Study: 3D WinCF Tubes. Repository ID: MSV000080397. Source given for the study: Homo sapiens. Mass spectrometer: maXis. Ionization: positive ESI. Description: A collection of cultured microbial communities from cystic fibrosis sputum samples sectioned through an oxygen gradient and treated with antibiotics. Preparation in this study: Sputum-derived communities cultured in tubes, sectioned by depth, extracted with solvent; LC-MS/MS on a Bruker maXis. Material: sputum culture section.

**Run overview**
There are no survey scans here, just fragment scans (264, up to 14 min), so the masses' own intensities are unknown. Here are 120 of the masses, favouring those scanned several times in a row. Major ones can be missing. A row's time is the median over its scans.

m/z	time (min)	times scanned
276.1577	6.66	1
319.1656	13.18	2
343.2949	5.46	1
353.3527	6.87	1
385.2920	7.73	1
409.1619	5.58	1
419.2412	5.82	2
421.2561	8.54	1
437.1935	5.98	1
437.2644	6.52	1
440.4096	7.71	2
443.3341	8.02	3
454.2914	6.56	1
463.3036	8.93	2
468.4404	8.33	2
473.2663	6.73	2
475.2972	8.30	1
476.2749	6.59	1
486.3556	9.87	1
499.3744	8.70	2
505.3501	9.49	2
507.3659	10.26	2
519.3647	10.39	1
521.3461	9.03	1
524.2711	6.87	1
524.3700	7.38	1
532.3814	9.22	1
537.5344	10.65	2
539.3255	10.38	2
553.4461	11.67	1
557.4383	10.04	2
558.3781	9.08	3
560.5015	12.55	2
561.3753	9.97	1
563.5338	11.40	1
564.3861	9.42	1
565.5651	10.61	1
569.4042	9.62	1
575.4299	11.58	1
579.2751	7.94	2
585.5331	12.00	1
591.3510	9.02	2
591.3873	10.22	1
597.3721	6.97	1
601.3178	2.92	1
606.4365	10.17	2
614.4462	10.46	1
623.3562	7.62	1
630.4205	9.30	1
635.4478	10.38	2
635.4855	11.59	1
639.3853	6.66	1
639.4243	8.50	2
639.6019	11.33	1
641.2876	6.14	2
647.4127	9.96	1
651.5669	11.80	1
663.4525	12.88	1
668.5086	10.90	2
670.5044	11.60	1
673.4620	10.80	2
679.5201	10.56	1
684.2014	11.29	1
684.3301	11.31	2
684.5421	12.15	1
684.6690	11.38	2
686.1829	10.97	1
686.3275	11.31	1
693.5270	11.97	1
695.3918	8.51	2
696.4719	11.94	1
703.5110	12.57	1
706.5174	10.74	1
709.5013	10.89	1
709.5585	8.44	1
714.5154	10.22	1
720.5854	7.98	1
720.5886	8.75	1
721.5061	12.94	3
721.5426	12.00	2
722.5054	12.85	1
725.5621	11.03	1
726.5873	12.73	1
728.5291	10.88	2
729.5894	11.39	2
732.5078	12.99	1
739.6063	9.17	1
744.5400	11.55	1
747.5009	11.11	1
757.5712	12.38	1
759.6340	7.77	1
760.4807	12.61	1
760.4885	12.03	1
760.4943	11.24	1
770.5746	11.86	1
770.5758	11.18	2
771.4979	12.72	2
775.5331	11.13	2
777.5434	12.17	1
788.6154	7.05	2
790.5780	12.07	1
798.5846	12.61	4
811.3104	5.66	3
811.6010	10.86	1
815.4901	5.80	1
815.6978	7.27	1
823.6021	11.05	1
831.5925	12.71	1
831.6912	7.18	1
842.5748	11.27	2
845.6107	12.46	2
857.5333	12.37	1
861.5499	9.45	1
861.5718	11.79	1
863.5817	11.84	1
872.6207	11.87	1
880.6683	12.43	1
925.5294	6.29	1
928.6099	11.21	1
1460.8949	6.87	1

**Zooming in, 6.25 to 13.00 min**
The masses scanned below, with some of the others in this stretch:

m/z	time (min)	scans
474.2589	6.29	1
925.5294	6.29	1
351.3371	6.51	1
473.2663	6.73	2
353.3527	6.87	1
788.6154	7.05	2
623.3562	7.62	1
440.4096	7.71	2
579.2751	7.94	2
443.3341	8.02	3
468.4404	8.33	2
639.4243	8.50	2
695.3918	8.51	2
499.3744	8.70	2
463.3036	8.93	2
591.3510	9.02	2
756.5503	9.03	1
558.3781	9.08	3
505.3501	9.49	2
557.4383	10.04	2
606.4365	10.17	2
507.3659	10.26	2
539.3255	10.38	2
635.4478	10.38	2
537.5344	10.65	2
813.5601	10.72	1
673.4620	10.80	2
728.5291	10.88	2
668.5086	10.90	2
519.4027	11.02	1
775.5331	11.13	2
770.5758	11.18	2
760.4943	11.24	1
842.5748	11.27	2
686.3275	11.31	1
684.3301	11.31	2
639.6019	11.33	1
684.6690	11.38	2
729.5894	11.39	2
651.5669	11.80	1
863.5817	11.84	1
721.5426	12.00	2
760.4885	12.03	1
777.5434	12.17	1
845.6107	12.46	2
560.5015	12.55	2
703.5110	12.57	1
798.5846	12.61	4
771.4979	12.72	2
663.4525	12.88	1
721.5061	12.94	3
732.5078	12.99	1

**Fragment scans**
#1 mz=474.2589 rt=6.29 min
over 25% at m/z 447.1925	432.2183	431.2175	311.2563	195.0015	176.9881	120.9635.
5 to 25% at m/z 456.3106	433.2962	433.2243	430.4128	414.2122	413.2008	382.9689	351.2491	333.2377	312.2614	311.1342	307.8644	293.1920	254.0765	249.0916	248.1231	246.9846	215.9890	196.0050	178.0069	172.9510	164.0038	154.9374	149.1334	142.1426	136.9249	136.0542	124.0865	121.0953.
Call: Probably LPE 16:1, C21H42NO7P, as [M+Na]+. (p = 0.75).
Peak formulas, by exact mass: 149.1334 C11H17+; 154.9374 CO7P+; 195.0015 C3H9NaO6P+; 333.2377 C19H34NaO3+; 351.2491 C19H36NaO4+; 431.2175 C19H37NaO7P+ loss of C2H5N

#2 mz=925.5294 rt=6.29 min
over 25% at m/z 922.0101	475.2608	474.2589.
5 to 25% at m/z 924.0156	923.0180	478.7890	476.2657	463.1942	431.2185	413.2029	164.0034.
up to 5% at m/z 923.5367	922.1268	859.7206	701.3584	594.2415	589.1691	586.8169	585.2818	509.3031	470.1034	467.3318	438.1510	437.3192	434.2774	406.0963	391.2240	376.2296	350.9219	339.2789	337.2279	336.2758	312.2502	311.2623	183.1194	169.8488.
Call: Appears at about the same time as scan 1, and the two masses fit one molecule, C21H42NO7P, as [M+Na]+ there and [2M+Na]+ here. A weak lead: LPE 16:1, C21H42NO7P, [2M+Na]+. Another ion of the same compound would help confirm this. (p = 0.69)

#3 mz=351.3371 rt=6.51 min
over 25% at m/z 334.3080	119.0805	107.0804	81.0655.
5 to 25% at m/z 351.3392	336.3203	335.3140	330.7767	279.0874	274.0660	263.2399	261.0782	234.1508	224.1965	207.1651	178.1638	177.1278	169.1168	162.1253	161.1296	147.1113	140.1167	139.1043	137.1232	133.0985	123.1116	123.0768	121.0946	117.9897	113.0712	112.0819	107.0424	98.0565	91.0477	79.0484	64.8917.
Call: A weak lead: FA 18:2 amide of putrescine, C22H42N2O, [M+H]+. Much of the strong signal is not assigned to this ion.

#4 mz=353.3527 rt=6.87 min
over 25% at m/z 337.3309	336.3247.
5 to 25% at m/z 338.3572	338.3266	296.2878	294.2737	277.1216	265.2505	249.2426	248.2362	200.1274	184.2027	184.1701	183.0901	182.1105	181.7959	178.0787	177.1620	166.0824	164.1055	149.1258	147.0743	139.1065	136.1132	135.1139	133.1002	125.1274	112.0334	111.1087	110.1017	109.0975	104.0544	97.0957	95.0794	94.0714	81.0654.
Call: C22H45N2O+; most likely C22H44N2O as [M+H]+. No structure assigned.

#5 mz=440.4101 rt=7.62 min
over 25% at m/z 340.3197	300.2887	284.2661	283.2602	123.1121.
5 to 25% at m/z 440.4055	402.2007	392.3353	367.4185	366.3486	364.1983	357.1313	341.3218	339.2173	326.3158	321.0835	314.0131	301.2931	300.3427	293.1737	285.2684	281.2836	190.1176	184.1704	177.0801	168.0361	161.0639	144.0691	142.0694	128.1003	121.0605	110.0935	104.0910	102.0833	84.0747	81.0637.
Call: Ion formula probably C27H54NO3+. (p = 0.58).
Peak formulas, by exact mass: 184.1704 C11H22NO+; 281.2836 C19H37O+; 283.2602 C18H35O2+; 300.2887 C18H38NO2+; 340.3197 C21H42NO2+; 440.4055 C27H54NO3+ precursor

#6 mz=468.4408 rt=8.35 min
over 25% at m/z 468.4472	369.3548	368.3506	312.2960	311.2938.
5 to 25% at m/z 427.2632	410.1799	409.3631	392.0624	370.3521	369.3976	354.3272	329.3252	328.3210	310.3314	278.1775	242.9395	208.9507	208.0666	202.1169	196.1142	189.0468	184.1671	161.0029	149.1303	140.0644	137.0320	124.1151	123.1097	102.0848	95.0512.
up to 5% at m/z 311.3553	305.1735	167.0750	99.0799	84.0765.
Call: Ion formula probably C29H58NO3+. A better scan would help confirm this. (p = 0.82).
Peak formulas, by exact mass: 99.0799 C6H11O+; 311.2938 C20H39O2+; 328.3210 C20H42NO2+; 368.3506 C23H46NO2+; 409.3631 C26H49O3+ loss of C3H9N

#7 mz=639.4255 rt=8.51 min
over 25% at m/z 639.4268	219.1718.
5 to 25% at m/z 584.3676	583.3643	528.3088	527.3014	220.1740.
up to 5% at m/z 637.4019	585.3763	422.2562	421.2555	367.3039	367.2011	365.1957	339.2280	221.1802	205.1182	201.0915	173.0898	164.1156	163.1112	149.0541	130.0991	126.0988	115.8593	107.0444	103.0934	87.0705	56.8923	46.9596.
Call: Ion formula probably C39H59O7+. Another ion of the same compound would help confirm this. (p = 0.75).
Peak formulas, by exact mass: 163.1112 C11H15O+; 219.1718 C15H23O+; 421.2555 C24H37O6+; 527.3014 C31H43O7+; 583.3643 C35H51O7+ loss of C4H8; 639.4268 C39H59O7+ precursor

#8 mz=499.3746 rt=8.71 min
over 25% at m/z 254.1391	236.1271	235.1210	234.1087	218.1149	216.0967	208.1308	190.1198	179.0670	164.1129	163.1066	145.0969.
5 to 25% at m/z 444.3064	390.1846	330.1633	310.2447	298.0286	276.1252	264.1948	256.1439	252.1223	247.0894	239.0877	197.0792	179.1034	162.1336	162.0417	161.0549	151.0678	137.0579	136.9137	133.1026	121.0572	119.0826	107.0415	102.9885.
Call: Ion formula probably C32H51O4+. This spectrum alone may not be enough to confirm it. Much of the strong signal is not assigned to this ion.

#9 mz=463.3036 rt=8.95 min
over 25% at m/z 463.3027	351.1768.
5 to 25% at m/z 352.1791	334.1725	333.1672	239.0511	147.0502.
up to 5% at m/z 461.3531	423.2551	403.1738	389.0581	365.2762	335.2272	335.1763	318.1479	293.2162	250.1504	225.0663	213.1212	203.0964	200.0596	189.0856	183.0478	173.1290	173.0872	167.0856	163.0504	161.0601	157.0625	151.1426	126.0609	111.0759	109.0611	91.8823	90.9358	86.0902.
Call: Ion formula probably C26H40N4NaO2+. Another ion of the same compound would help confirm this. (p = 0.61).
Peak formulas, by exact mass: 109.0611 C5H10NaO+; 157.0625 C9H10NaO+; 161.0601 C10H9O2+; 167.0856 C13H11+; 239.0511 C10H8N4NaO2+; 250.1504 C11H21N3NaO2+; 318.1479 C19H21NNaO2+; 333.1672 C18H22N4NaO+; 351.1768 C18H24N4NaO2+; 463.3027 C26H40N4NaO2+ precursor

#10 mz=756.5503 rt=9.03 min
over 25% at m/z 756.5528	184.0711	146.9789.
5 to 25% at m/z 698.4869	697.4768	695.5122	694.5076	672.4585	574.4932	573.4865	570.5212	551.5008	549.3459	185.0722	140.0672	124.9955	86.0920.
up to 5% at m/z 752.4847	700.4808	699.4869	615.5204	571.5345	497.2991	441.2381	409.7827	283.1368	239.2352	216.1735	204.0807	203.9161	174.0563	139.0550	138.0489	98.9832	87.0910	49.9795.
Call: C42H79NO8P+; most likely C42H78NO8P as [M+H]+. No structure assigned. (p = 0.75). Likely class: Glycerophospholipids.
Peak formulas, by exact mass: 98.9832 H4O4P+; 139.0550 C11H7+; 184.0711 C5H15NO4P+; 239.2352 C16H31O+; 441.2381 C23H38O6P+; 551.5008 C35H67O4+; 570.5212 C38H68NO2+; 573.4865 C37H65O4+; 672.4585 C36H67NO8P+ loss of C6H12; 697.4768 C39H70O8P+ loss of C3H9N; 756.5528 C42H79NO8P+ precursor

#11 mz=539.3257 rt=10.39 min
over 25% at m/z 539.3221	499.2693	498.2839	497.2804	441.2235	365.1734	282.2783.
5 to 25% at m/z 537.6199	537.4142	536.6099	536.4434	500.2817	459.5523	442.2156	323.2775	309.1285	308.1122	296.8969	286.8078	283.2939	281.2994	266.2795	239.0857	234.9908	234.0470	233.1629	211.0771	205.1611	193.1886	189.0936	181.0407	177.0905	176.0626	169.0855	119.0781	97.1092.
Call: Ion formula probably C31H49NaO4P+. Another ion of the same compound would help confirm this. Much of the strong signal is not assigned to this ion.

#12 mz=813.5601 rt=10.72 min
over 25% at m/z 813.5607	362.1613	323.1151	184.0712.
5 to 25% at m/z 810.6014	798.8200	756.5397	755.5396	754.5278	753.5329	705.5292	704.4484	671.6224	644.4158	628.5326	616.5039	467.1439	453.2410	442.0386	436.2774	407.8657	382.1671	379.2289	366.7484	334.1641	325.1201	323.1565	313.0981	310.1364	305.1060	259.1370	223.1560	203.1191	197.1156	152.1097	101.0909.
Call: Mass differences fit C2H4O2 to 753.5329. Formula: undetermined. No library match.

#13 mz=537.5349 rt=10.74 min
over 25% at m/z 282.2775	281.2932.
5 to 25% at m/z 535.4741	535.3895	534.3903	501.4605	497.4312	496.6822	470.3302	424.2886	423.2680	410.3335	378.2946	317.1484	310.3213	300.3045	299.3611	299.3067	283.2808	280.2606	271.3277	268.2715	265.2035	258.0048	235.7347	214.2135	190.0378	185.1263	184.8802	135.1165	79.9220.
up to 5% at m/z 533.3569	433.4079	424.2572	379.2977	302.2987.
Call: C34H69N2O2+; most likely C34H68N2O2 as [M+H]+. No structure assigned. (p = 0.76).
Peak formulas, by exact mass: 135.1165 C10H15+; 185.1263 C9H17N2O2+; 280.2606 C18H34NO+; 281.2932 C18H37N2+; 282.2775 C18H36NO+; 299.3067 C18H39N2O+
Possible structures for C34H68N2O2 [M+H]+ (probability): N-[2-(hexadecanoylamino)ethyl]hexadecanamide, CCCCCCCCCCCCCCCC(=O)NCCNC(=O)CCCCCCCCCCCCCCC (29%); 2-hexyl-N-[2-(2-hexyldecanoylamino)ethyl]decanamide, CCCCCCCCC(CCCCCC)C(=O)NCCNC(=O)C(CCCCCC)CCCCCCCC (4%); other (67%)

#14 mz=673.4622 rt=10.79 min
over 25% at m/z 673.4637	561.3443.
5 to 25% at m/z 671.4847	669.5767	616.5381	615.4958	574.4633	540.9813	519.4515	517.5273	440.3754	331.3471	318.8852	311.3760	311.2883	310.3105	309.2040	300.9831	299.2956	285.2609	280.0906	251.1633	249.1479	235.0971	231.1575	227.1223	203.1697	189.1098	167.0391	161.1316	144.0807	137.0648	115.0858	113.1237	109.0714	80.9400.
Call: Ion formula probably C40H65O8+. A better scan would help confirm this.

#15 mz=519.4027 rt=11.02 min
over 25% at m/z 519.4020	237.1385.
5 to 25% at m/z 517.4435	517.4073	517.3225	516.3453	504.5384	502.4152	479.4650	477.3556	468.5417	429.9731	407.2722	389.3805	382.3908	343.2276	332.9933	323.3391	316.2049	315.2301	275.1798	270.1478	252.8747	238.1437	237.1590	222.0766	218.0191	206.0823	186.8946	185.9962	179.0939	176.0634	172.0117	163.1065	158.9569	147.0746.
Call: Mass differences fit C3H6 to 477.3556. By mass alone: 163.1065 C6H15N2O3+, 147.0746 C5H11N2O3+. Formula: undetermined. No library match.

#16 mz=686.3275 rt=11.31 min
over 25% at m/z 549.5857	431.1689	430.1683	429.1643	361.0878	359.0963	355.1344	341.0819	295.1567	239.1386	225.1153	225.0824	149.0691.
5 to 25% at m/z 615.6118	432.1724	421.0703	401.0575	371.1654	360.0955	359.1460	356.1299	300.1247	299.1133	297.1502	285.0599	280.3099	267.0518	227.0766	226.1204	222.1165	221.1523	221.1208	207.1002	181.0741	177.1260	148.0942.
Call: Ranked ion formulas (unconfirmed): C33H53NO12P+ 0.13. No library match.

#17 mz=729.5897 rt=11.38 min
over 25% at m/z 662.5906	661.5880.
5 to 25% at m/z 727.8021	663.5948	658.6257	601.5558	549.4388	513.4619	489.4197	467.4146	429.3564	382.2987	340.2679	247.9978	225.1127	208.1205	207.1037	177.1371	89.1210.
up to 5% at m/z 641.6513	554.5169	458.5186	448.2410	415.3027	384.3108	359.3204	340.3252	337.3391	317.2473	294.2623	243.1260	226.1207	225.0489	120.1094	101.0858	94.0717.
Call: Ranked ion formulas (unconfirmed): C41H82N2O6P+ 0.14. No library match.

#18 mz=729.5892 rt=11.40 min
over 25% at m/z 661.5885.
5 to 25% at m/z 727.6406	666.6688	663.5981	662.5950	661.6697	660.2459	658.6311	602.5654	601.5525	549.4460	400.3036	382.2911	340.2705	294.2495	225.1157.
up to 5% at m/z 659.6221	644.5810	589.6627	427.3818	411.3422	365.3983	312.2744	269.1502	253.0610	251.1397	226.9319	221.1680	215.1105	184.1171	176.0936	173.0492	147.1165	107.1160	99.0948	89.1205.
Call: Ranked ion formulas (unconfirmed): C41H82N2O6P+ 0.13. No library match.

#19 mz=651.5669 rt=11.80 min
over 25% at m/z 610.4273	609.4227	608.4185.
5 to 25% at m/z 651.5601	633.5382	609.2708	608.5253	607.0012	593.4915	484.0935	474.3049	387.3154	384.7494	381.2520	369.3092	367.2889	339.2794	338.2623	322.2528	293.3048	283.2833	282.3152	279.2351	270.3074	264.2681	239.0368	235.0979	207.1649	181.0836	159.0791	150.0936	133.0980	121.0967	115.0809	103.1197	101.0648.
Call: Ion formula probably C42H76NaO3+. Another ion of the same compound would help confirm this. Much of the strong signal is not assigned to this ion.

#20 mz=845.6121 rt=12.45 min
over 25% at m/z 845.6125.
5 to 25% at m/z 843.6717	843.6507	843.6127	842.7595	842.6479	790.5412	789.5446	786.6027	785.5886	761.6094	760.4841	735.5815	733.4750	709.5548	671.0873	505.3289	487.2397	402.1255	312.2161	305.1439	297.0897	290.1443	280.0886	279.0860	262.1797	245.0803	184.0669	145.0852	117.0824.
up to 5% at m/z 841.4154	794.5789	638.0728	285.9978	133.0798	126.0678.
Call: Ion formula probably C48H86NaO10+. Another ion of the same compound would help confirm this.

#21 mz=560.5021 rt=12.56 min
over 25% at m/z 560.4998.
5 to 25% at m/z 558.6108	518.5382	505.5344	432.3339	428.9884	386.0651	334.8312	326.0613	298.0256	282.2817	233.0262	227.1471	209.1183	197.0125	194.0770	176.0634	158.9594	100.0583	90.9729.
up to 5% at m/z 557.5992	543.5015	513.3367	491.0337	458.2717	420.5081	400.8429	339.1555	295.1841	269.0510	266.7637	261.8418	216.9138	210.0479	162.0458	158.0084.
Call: Ion formula C34H67NNaO3+; adduct and structure open. Another ion of the same compound would help confirm this.

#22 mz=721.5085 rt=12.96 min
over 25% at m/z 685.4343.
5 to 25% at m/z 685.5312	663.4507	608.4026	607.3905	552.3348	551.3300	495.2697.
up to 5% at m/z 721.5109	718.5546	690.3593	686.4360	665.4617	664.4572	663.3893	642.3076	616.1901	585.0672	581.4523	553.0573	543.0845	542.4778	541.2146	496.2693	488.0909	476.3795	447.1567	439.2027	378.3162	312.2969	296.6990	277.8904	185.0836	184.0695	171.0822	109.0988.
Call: Ion formula probably C44H70N2O4P+. Another ion of the same compound would help confirm this. Much of the strong signal is not assigned to this ion.

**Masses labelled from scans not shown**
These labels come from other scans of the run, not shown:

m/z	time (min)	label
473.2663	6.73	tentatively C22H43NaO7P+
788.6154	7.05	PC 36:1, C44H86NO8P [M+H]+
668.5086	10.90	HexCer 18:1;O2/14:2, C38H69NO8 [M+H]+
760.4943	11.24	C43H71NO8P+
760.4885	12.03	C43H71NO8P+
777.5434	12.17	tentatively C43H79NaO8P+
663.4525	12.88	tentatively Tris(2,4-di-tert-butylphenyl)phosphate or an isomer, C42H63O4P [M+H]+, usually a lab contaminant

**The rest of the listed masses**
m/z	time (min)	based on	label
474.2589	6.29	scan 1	likely LPE 16:1, C21H42NO7P [M+Na]+
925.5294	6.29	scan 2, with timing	probably [2M+Na]+ of the molecule that gives 474.2589 (likely LPE 16:1)
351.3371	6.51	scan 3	tentatively FA 18:2 amide of putrescine, C22H42N2O [M+H]+ (the spectrum may be mixed)
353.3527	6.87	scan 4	probably C22H44N2O [M+H]+
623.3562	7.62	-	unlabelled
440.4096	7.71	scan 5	tentatively C27H54NO3+
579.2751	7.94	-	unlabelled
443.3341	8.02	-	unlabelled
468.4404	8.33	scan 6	tentatively C29H58NO3+
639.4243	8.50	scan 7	tentatively C39H59O7+
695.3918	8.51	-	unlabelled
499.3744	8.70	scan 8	tentatively C32H51O4+ (the spectrum may be mixed)
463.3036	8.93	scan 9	tentatively C26H40N4NaO2+
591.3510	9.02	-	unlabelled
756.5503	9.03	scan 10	probably C42H78NO8P [M+H]+
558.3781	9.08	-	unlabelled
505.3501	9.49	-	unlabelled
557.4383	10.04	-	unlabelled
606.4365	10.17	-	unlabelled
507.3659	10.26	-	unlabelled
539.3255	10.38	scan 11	tentatively C31H49NaO4P+ (the spectrum may be mixed)
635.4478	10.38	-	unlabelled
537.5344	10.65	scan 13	probably C34H68N2O2 [M+H]+
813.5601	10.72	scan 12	unlabelled
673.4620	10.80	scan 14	tentatively C40H65O8+
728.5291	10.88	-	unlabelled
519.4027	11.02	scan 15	unlabelled
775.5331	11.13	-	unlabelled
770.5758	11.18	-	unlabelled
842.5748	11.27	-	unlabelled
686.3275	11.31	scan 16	unlabelled
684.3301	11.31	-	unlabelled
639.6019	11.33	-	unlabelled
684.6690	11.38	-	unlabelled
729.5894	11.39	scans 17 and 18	unlabelled
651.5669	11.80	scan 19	tentatively C42H76NaO3+ (the spectrum may be mixed)
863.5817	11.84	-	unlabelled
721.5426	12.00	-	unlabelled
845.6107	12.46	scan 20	tentatively C48H86NaO10+
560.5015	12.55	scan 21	probably C34H67NNaO3+
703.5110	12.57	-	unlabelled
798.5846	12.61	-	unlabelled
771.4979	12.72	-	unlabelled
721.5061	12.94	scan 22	tentatively C44H70N2O4P+ (the spectrum may be mixed)
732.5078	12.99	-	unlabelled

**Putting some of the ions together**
- At 6.29 min, 2 masses probably come from one molecule, likely LPE 16:1 (C21H42NO7P): 474.2589 [M+Na]+ and 925.5294 [2M+Na]+.